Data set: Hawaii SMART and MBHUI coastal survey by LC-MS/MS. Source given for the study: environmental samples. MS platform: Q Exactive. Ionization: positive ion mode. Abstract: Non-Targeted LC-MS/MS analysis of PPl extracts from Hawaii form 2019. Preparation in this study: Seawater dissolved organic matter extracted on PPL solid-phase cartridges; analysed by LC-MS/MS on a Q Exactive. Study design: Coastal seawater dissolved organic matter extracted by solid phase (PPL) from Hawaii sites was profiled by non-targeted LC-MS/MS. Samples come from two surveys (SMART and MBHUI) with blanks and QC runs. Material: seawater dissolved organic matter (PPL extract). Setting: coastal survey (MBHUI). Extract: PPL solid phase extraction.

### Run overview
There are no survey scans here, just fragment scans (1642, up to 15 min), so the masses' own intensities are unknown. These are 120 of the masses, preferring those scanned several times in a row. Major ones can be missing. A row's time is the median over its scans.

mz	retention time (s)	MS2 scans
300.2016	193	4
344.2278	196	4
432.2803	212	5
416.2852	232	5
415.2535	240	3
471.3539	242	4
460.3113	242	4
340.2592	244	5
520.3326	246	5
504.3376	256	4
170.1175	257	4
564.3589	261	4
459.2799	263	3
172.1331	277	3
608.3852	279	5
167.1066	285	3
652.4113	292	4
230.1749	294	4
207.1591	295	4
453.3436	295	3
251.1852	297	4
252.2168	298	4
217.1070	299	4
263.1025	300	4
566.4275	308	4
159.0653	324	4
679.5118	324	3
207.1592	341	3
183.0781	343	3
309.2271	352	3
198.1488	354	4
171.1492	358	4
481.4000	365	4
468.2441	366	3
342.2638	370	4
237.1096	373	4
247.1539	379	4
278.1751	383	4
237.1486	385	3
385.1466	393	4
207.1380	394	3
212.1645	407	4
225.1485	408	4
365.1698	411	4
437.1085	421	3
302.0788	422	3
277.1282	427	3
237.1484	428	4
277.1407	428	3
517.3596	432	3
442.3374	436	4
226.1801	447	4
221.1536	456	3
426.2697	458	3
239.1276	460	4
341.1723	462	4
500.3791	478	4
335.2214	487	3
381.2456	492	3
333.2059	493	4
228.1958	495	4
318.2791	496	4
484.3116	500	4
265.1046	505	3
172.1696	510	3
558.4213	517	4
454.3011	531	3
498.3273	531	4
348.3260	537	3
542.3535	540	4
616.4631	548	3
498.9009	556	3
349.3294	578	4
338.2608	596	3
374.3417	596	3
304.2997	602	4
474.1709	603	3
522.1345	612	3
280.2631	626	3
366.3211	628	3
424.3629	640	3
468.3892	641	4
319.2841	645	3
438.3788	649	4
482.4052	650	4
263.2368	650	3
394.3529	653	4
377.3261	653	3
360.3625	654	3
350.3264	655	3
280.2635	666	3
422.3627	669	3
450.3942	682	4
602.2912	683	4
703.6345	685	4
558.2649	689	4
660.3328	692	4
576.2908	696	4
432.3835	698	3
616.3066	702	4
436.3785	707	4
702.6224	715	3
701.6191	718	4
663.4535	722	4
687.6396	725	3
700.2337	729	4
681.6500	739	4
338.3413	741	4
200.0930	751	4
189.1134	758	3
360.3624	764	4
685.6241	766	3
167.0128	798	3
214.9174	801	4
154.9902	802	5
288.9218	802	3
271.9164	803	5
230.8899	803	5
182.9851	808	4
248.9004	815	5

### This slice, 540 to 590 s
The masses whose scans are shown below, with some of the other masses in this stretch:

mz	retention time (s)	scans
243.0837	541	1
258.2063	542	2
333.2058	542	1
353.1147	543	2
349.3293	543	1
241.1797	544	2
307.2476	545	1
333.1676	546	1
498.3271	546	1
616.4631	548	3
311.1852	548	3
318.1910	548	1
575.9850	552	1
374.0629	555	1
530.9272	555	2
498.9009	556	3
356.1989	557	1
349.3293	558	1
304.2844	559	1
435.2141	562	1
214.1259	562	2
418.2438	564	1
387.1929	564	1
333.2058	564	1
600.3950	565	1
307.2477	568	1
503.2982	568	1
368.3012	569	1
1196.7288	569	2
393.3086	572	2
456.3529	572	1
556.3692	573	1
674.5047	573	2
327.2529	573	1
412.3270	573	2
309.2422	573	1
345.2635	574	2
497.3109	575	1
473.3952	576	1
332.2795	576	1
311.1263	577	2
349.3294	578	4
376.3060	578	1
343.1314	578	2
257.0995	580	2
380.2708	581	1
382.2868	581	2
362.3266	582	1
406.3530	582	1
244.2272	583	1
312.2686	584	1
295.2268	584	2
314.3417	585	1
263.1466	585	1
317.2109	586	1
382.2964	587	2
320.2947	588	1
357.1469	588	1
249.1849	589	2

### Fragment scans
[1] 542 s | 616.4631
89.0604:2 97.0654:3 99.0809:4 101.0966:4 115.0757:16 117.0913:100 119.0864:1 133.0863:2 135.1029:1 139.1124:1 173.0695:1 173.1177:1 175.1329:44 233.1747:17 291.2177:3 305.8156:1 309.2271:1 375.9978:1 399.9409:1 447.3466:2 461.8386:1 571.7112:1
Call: PPG (10), CC(O)COC(C)COC(C)COC(C)COC(C)COC(C)COC(C)COC(C)COC(C)COC(C)CO or a close isomer (C30H62O11, [M+NH4]+). (p = 0.94). Class: Organooxygen compounds.
Assigned peaks: 233.1747 C12H25O4+; 175.1329 C9H19O3+; 117.0913 C6H13O2+; 115.0757 C6H11O2+; 101.0966 C6H13O+; 99.0809 C6H11O+
Candidates for C30H62O11 [M+NH4]+, with the chance of each: PPG (10), CC(O)COC(C)COC(C)COC(C)COC(C)COC(C)COC(C)COC(C)COC(C)COC(C)CO 0.48; CC(O)COC(C)COC(C)COC(C)COC(C)COCC(C)OCC(C)OCC(C)OCC(C)OCC(C)O 0.10; none of these 0.42

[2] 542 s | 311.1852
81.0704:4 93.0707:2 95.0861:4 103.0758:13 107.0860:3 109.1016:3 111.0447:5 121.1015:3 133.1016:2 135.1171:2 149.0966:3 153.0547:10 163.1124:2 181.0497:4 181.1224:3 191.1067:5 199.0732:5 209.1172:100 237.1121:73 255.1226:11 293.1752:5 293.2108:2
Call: Tentative composition C17H27O5+. (p = 0.83).
Assigned peaks: 293.1752 C17H25O4+; 255.1226 C13H19O5+; 237.1121 C13H17O4+; 209.1172 C12H17O3+; 191.1067 C12H15O2+; 181.0497 C9H9O4+; 153.0547 C8H9O3+; 111.0447 C6H7O2+; 103.0758 C5H11O2+

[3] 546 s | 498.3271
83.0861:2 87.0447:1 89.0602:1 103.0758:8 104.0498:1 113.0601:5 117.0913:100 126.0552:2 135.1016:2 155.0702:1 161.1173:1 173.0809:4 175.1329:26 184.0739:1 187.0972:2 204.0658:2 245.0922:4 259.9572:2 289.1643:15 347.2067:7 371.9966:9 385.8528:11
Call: C23H48NO10+; most likely C23H44O10 as [M+NH4]+. No structure assigned. (p = 0.92).
Assigned peaks: 175.1329 C9H19O3+; 117.0913 C6H13O2+; 113.0601 C6H9O2+; 103.0758 C5H11O2+

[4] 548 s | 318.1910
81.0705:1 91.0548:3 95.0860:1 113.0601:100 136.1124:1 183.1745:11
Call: C15H28NO6+; most likely C15H24O6 as [M+NH4]+. No structure assigned. (p = 0.93).
Assigned peaks: 183.1745 C12H23O+; 113.0601 C6H9O2+

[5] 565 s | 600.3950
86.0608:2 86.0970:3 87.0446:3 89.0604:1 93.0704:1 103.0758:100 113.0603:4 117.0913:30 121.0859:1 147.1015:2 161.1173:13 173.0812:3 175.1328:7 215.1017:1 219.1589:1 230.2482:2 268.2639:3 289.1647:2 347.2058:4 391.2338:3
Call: C28H58NO12+; most likely C28H54O12 as [M+NH4]+. No structure assigned. (p = 0.99). Class: Organooxygen compounds.
Assigned peaks: 175.1328 C9H19O3+; 161.1173 C8H17O3+; 117.0913 C6H13O2+; 103.0758 C5H11O2+

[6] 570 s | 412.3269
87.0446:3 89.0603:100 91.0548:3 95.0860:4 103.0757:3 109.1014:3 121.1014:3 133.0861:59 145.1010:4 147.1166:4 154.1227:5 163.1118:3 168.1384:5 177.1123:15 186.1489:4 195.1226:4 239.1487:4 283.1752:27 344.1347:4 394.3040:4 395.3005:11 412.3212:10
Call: C20H46NO7+; most likely C20H42O7 as [M+NH4]+. No structure assigned. (p = 1.00). Class: Organooxygen compounds.
Assigned peaks: 395.3005 C20H43O7+; 283.1752 C12H27O7+; 186.1489 C10H20NO2+; 177.1123 C8H17O4+; 168.1384 C10H18NO+; 154.1227 C9H16NO+; 133.0861 C6H13O3+; 89.0603 C4H9O2+
Candidates for C20H42O7 [M+NH4]+, with the chance of each: CCCCCCCCOCCOCCOCCOCCOCCOCCO 0.43; CCCCC(CC)COCCOCCOCCOCCOCCOCCO 0.03; none of these 0.54

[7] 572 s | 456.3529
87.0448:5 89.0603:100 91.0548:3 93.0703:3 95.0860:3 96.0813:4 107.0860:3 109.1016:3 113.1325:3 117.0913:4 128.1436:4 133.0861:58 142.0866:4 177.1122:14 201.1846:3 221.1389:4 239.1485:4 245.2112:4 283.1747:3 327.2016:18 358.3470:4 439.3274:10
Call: C22H50NO8+; most likely C22H46O8 as [M+NH4]+. No structure assigned. (p = 0.98). Class: Organooxygen compounds.
Assigned peaks: 439.3274 C22H47O8+; 327.2016 C14H31O8+; 177.1122 C8H17O4+; 133.0861 C6H13O3+; 89.0603 C4H9O2+; 87.0448 C4H7O2+
Candidates for C22H46O8 [M+NH4]+, with the chance of each: CCCCCCCCOCCOCCOCCOCCOCCOCCOCCO 0.50; CCCCC(CC)COCCOCCOCCOCCOCCOCCOCCO 0.07; none of these 0.43

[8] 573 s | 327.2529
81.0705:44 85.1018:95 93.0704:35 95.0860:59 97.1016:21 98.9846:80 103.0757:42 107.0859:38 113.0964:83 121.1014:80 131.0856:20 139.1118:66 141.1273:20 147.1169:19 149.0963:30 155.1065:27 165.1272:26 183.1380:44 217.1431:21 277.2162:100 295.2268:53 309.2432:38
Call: C19H35O4+; most likely C19H34O4 as [M+H]+. No structure assigned. (p = 0.94). Class: Fatty Acyls.
Assigned peaks: 309.2432 C19H33O3+; 295.2268 C18H31O3+; 277.2162 C18H29O2+; 183.1380 C11H19O2+; 165.1272 C11H17O+; 155.1065 C9H15O2+; 149.0963 C10H13O+; 147.1169 C11H15+; 141.1273 C9H17O+; 139.1118 C9H15O+; 131.0856 C10H11+; 121.1014 C9H13+; 113.0964 C7H13O+; 107.0859 C8H11+; 103.0757 C5H11O2+; 97.1016 C7H13+; 95.0860 C7H11+; 93.0704 C7H9+; 85.1018 C6H13+; 81.0705 C6H9+

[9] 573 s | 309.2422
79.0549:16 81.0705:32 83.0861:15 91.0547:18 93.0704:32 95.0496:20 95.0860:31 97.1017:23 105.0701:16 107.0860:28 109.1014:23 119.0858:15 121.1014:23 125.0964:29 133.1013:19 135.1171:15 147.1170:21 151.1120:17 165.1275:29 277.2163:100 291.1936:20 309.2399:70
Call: Appears at about the same time as scan 8, and together they fit one molecule, C19H34O4, as [M+H]+ there and [M+H-H2O]+ here. That would make the ion C19H33O3+.
Assigned peaks: 309.2399 precursor; 277.2163 C18H29O2+; 165.1275 C11H17O+; 151.1120 C10H15O+; 147.1170 C11H15+; 135.1171 C10H15+; 133.1013 C10H13+; 125.0964 C8H13O+; 121.1014 C9H13+; 119.0858 C9H11+; 109.1014 C8H13+; 107.0860 C8H11+; 105.0701 C8H9+; 97.1017 C7H13+; 95.0860 C7H11+; 95.0496 C6H7O+; 93.0704 C7H9+; 91.0547 C7H7+; 83.0861 C6H11+; 81.0705 C6H9+; 79.0549 C6H7+

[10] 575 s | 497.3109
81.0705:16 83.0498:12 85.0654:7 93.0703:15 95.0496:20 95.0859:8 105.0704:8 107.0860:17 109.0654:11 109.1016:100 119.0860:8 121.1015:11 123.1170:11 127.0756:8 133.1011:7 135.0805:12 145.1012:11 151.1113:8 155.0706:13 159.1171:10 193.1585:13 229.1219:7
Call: C27H45O8+; most likely C27H44O8 as [M+H]+. No structure assigned. (p = 0.85).
Assigned peaks: 193.1585 C13H21O+; 159.1171 C12H15+; 155.0706 C8H11O3+; 151.1113 C10H15O+; 145.1012 C11H13+; 135.0805 C9H11O+; 133.1011 C10H13+; 127.0756 C7H11O2+; 123.1170 C9H15+; 121.1015 C9H13+; 119.0860 C9H11+; 109.1016 C8H13+; 109.0654 C7H9O+; 107.0860 C8H11+; 105.0704 C8H9+; 95.0859 C7H11+; 95.0496 C6H7O+; 93.0703 C7H9+; 85.0654 C5H9O+; 83.0498 C5H7O+; 81.0705 C6H9+

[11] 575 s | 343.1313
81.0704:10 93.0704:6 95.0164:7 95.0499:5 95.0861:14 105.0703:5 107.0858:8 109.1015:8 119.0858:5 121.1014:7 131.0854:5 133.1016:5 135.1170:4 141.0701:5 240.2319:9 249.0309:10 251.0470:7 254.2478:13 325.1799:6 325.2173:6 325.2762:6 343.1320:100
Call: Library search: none. No confident formula. Low-mass fragments fit 141.0701 C11H9+, 135.1170 C10H15+, 133.1016 C10H13+, 131.0854 C10H11+, 121.1014 C9H13+, 119.0858 C9H11+, 109.1015 C8H13+, 107.0858 C8H11+, 105.0703 C8H9+, 95.0861 C7H11+, 95.0499 C6H7O+, 93.0704 C7H9+, 81.0704 C6H9+.

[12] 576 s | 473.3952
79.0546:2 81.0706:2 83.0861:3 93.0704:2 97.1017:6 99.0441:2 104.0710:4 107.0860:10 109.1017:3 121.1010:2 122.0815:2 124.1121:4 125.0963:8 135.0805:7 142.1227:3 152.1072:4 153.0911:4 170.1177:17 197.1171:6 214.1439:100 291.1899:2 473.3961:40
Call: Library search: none. Ranked ion formulas (unconfirmed): C26H53N2O5+ 0.53. If C26H53N2O5+: fragments: 214.1439 C11H20NO3+, 197.1171 C11H17O3+, 170.1177 C9H16NO2+, 153.0911 C9H13O2+, 135.0805 C9H11O+, 125.0963 C8H13O+, 107.0860 C8H11+, 104.0710 C4H10NO2+, 97.1017 C7H13+.

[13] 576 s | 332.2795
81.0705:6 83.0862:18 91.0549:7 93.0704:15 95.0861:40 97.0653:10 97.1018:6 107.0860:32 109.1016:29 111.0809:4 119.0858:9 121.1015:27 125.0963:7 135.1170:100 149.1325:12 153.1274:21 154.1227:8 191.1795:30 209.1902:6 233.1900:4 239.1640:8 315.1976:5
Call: C18H38NO4+; most likely C18H34O4 as [M+NH4]+. No structure assigned. (p = 0.88).
Assigned peaks: 154.1227 C9H16NO+; 153.1274 C10H17O+; 149.1325 C11H17+; 135.1170 C10H15+; 125.0963 C8H13O+; 121.1015 C9H13+; 119.0858 C9H11+; 111.0809 C7H11O+; 109.1016 C8H13+; 107.0860 C8H11+; 97.1018 C7H13+; 97.0653 C6H9O+; 95.0861 C7H11+; 93.0704 C7H9+; 91.0549 C7H7+; 83.0862 C6H11+; 81.0705 C6H9+
Candidates for C18H34O4 [M+NH4]+, with the chance of each: CC(C)CC(C)(C#CC(C)(CC(C)C)OCCO)OCCO 0.29; none of these 0.71

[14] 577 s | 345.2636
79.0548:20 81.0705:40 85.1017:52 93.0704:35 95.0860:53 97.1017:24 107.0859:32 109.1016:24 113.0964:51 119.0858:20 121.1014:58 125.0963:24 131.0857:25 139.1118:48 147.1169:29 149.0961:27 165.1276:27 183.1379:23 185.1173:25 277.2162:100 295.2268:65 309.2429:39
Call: Tentatively the lipid FA 18:1;O3 methyl ester (C19H36O5, [M+H]+). (p = 0.54).
Assigned peaks: 309.2429 C19H33O3+; 295.2268 C18H31O3+; 277.2162 C18H29O2+; 185.1173 C10H17O3+; 183.1379 C11H19O2+; 165.1276 C11H17O+; 149.0961 C10H13O+; 147.1169 C11H15+; 139.1118 C9H15O+; 131.0857 C10H11+; 125.0963 C8H13O+; 121.1014 C9H13+; 119.0858 C9H11+; 113.0964 C7H13O+; 109.1016 C8H13+; 107.0859 C8H11+; 97.1017 C7H13+; 95.0860 C7H11+; 93.0704 C7H9+; 85.1017 C6H13+; 81.0705 C6H9+; 79.0548 C6H7+

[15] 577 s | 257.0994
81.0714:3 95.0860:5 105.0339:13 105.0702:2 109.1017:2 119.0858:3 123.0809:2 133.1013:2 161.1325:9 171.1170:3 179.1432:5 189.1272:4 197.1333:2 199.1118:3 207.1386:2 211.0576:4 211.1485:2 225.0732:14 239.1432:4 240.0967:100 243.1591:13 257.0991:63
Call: C16H17OS+; most likely C16H16OS as [M+H]+. No structure assigned. (p = 0.86).
Assigned peaks: 257.0991 precursor; 240.0967 C16H16S+•; 225.0732 C15H13S+; 211.0576 C14H11S+; 105.0339 C7H5O+; 95.0860 C7H11+
Candidates for C16H16OS [M+H]+, with the chance of each: 3-ethyl-8-methyl-6H-benzo[c]thiochromene 5-oxide, CCc1ccc2c(c1)S(=O)Cc1cc(C)ccc1-2 0.04; 2,9,9-trimethylthioxanthene 10-oxide, Cc1ccc2c(c1)C(C)(C)c1ccccc1S2=O 0.03; CCc1ccc2c(c1)S(=O)c1cc(CC)ccc1-2 (in silico) 0.03; none of these 0.90

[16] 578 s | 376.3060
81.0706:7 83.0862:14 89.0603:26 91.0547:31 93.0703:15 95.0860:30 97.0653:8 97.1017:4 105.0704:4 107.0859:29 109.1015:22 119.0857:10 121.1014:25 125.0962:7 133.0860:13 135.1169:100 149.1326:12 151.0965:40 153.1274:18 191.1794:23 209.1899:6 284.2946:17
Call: C20H42NO5+; most likely C20H38O5 as [M+NH4]+. No structure assigned. (p = 0.89).
Assigned peaks: 191.1794 C14H23+; 153.1274 C10H17O+; 151.0965 C6H15O4+; 149.1326 C11H17+; 135.1169 C10H15+; 125.0962 C8H13O+; 121.1014 C9H13+; 119.0857 C9H11+; 109.1015 C8H13+; 107.0859 C8H11+; 97.1017 C7H13+; 97.0653 C6H9O+; 95.0860 C7H11+; 93.0703 C7H9+; 91.0547 C7H7+; 83.0862 C6H11+; 81.0706 C6H9+

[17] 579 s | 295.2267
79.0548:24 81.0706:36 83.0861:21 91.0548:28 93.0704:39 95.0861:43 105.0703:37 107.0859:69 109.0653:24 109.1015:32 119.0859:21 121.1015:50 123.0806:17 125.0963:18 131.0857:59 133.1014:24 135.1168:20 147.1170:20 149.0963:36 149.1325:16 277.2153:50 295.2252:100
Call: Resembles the [M+H-H2O]+ spectrum of FA 18:3;O2 (m/z 293.2111); the precursor differs by +H2. That gives C18H31O3+. The scaffold is a hypothesis.
Assigned peaks: 295.2252 precursor; 149.1325 C11H17+; 149.0963 C10H13O+; 147.1170 C11H15+; 135.1168 C10H15+; 133.1014 C10H13+; 131.0857 C10H11+; 125.0963 C8H13O+; 123.0806 C8H11O+; 121.1015 C9H13+; 119.0859 C9H11+; 109.1015 C8H13+; 109.0653 C7H9O+; 107.0859 C8H11+; 105.0703 C8H9+; 95.0861 C7H11+; 93.0704 C7H9+; 91.0548 C7H7+; 83.0861 C6H11+; 81.0706 C6H9+; 79.0548 C6H7+

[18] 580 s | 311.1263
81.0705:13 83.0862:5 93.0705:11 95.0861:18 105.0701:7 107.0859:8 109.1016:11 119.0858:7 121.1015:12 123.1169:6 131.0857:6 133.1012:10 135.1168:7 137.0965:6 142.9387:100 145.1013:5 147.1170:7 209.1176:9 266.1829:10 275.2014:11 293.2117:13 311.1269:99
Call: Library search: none. No confident formula. Low-mass fragments fit 147.1170 C11H15+, 145.1013 C11H13+, 137.0965 C9H13O+, 135.1168 C10H15+, 133.1012 C10H13+, 131.0857 C10H11+, 123.1169 C9H15+, 121.1015 C9H13+, 119.0858 C9H11+, 109.1016 C8H13+, 107.0859 C8H11+, 105.0701 C8H9+, 95.0861 C7H11+, 93.0705 C7H9+, 83.0862 C6H11+, 81.0705 C6H9+.

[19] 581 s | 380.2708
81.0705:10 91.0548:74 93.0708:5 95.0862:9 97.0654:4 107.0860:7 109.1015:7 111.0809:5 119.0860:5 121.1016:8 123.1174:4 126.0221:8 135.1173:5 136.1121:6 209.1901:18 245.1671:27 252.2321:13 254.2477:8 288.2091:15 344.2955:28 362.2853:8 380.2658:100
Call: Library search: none. No confident formula. Mass differences fit HCl to 344.2955. Low-mass fragments fit 136.1121 C9H14N+, 135.1173 C10H15+, 123.1174 C9H15+, 121.1016 C9H13+, 119.0860 C9H11+, 111.0809 C7H11O+, 109.1015 C8H13+, 107.0860 C8H11+, 95.0862 C7H11+, 93.0708 C7H9+, 91.0548 C7H7+, 81.0705 C6H9+.

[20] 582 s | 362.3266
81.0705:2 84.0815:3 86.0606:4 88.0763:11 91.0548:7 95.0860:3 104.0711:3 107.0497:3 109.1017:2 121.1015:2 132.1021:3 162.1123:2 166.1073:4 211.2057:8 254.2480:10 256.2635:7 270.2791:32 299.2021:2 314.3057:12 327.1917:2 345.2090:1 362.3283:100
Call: The ion is C20H44NO4+. (p = 0.96).
Assigned peaks: 362.3283 precursor; 314.3057 C19H40NO2+; 270.2791 C17H36NO+; 256.2635 C16H34NO+; 166.1073 C6H16NO4+; 162.1123 C7H16NO3+; 132.1021 C6H14NO2+; 121.1015 C9H13+; 109.1017 C8H13+; 107.0497 C7H7O+; 104.0711 C4H10NO2+; 95.0860 C7H11+; 91.0548 C7H7+; 88.0763 C4H10NO+; 86.0606 C4H8NO+; 84.0815 C5H10N+; 81.0705 C6H9+

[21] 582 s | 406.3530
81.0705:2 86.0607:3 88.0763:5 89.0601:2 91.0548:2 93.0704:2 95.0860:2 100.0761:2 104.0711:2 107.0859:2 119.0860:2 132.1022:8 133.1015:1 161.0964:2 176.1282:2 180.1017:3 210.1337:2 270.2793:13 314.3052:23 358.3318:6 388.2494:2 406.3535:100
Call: Tentative composition C22H48NO5+. (p = 0.76).
Assigned peaks: 406.3535 precursor; 358.3318 C21H44NO3+; 314.3052 C19H40NO2+; 270.2793 C17H36NO+; 210.1337 C8H20NO5+; 176.1282 C8H18NO3+; 161.0964 C11H13O+; 133.1015 C10H13+; 132.1022 C6H14NO2+; 119.0860 C9H11+; 107.0859 C8H11+; 104.0711 C4H10NO2+; 100.0761 C5H10NO+; 95.0860 C7H11+; 93.0704 C7H9+; 91.0548 C7H7+; 88.0763 C4H10NO+; 86.0607 C4H8NO+; 81.0705 C6H9+

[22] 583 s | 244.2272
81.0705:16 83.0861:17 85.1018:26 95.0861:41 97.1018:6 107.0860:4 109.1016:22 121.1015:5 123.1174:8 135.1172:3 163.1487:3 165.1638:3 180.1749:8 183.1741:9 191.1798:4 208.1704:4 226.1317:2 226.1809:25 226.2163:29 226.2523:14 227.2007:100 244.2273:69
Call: The ion is C14H30NO2+. (p = 1.00). Class: Organonitrogen compounds.
Assigned peaks: 244.2273 precursor; 227.2007 C14H27O2+; 191.1798 C14H23+; 183.1741 C12H23O+; 180.1749 C12H22N+; 123.1174 C9H15+; 121.1015 C9H13+; 109.1016 C8H13+; 97.1018 C7H13+; 95.0861 C7H11+; 85.1018 C6H13+; 83.0861 C6H11+; 81.0705 C6H9+

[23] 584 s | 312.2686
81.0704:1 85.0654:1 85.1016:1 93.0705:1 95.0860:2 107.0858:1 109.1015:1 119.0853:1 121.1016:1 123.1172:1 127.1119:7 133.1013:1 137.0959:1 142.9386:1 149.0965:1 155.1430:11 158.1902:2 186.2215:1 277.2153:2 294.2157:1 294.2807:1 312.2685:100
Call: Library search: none. No confident formula. Low-mass fragments fit 133.1013 C10H13+, 123.1172 C9H15+, 121.1016 C9H13+, 109.1015 C8H13+, 107.0858 C8H11+, 95.0860 C7H11+, 93.0705 C7H9+, 85.1016 C6H13+, 85.0654 C5H9O+, 81.0704 C6H9+.

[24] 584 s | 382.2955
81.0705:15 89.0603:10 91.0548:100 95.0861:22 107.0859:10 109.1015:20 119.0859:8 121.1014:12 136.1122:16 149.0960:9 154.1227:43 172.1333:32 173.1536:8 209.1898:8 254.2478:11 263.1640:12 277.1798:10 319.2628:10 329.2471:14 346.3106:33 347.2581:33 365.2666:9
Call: Tentative composition C22H40NO4+. (p = 0.65).
Assigned peaks: 347.2581 C22H35O3+; 254.2478 C16H32NO+; 209.1898 C14H25O+; 173.1536 C10H21O2+; 172.1333 C9H18NO2+; 154.1227 C9H16NO+; 149.0960 C10H13O+; 121.1014 C9H13+; 119.0859 C9H11+; 109.1015 C8H13+; 107.0859 C8H11+; 95.0861 C7H11+; 91.0548 C7H7+; 81.0705 C6H9+

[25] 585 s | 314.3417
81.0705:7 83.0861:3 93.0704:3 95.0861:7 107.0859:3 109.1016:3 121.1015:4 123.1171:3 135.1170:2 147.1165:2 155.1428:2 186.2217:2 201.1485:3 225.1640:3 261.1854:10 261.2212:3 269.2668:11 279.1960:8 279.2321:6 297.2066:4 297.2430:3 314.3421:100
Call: The ion is C20H44NO+. This scan alone may not settle the call.

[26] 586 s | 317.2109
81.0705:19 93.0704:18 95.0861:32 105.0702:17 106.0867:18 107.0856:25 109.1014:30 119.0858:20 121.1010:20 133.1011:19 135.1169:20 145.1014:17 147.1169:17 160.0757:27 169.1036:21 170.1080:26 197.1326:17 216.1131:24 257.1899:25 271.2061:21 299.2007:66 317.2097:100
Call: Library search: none. No confident formula. Mass differences fit H2O to 299.2007, CH2O2 to 271.2061, C2H4O2 to 257.1899. Low-mass fragments fit 147.1169 C11H15+, 145.1014 C11H13+, 135.1169 C10H15+, 133.1011 C10H13+, 121.1010 C9H13+, 119.0858 C9H11+, 109.1014 C8H13+, 107.0856 C8H11+, 106.0867 C4H12NO2+, 105.0702 C8H9+, 95.0861 C7H11+, 93.0704 C7H9+, 81.0705 C6H9+.

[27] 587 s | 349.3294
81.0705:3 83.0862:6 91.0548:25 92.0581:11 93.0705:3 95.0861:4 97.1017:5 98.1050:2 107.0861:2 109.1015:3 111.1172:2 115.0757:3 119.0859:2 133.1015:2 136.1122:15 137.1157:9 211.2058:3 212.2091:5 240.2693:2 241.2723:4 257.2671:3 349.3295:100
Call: The ion is C23H42NO+. (p = 0.96) Class: Benzene and substituted derivatives. The selected precursor is its M+1 isotope peak.

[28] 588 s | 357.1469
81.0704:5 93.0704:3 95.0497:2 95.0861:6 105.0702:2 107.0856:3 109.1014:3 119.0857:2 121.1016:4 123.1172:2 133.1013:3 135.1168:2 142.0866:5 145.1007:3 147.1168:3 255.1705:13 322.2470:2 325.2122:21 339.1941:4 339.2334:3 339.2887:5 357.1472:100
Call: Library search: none. No confident formula. Low-mass fragments fit 147.1168 C11H15+, 142.0866 C7H12NO2+, 135.1168 C10H15+, 133.1013 C10H13+, 123.1172 C9H15+, 121.1016 C9H13+, 119.0857 C9H11+, 109.1014 C8H13+, 107.0856 C8H11+, 105.0702 C8H9+, 95.0861 C7H11+, 95.0497 C6H7O+, 93.0704 C7H9+, 81.0704 C6H9+.

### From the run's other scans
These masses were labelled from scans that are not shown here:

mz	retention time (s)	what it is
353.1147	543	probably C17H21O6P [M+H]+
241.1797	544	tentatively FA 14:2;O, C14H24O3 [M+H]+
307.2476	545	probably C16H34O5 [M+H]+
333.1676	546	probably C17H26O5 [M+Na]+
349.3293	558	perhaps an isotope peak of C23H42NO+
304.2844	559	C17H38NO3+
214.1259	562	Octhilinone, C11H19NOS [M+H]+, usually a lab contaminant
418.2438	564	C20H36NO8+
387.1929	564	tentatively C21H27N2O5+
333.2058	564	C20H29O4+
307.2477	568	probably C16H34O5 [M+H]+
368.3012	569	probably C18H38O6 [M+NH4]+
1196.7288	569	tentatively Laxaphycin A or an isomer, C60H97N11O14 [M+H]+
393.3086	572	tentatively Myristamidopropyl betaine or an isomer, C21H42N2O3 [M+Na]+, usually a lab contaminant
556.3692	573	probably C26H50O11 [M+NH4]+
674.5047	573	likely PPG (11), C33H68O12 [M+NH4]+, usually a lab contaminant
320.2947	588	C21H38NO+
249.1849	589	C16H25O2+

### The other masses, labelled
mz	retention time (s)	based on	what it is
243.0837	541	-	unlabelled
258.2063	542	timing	probably [M+NH4]+ of the molecule that gives 241.1797 (tentatively FA 14:2;O)
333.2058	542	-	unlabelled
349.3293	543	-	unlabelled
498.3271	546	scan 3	probably C23H44O10 [M+NH4]+
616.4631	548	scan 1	PPG (10) or an isomer, C30H62O11 [M+NH4]+, usually a lab contaminant
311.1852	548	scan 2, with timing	probably [M+H]+ of the molecule that gives 333.1676 (C17H26O5)
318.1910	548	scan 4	probably C15H24O6 [M+NH4]+
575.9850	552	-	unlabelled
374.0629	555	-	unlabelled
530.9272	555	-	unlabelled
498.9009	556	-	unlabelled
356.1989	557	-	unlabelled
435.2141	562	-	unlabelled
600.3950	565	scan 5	probably C28H54O12 [M+NH4]+
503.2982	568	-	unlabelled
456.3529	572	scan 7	probably C22H46O8 [M+NH4]+
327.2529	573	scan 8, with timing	probably [M+H-H2O]+ of the molecule that gives 345.2635 (tentatively FA 18:1;O3 methyl ester)
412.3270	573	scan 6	probably C20H42O7 [M+NH4]+
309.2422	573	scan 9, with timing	probably [M+H-2H2O]+ of the molecule that gives 345.2635 (tentatively FA 18:1;O3 methyl ester)
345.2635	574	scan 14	tentatively FA 18:1;O3 methyl ester, C19H36O5 [M+H]+
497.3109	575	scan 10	probably C27H44O8 [M+H]+
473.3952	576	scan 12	unlabelled
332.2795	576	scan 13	probably C18H34O4 [M+NH4]+
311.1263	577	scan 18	unlabelled
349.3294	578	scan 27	perhaps an isotope peak of C23H42NO+
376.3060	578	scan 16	probably C20H38O5 [M+NH4]+
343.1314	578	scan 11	unlabelled
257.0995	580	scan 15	probably C16H16OS [M+H]+
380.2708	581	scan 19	unlabelled
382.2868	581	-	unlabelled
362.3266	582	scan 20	C20H44NO4+
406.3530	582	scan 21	tentatively C22H48NO5+
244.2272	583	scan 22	C14H30NO2+
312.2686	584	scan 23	unlabelled
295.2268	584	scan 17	C18H31O3+
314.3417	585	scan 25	probably C20H44NO+
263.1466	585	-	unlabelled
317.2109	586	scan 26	unlabelled
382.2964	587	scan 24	tentatively C22H40NO4+
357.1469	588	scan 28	unlabelled

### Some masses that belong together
- At 544 s, 2 masses probably come from one molecule, tentatively FA 14:2;O (C14H24O3): 241.1797 [M+H]+ and 258.2063 [M+NH4]+.
- At 546 s, 2 masses probably come from one molecule, C17H26O5: 333.1676 [M+Na]+ and 311.1852 [M+H]+.
- At 574 s, 3 masses probably come from one molecule, tentatively FA 18:1;O3 methyl ester (C19H36O5): 345.2635 [M+H]+, 327.2529 [M+H-H2O]+ and 309.2422 [M+H-2H2O]+.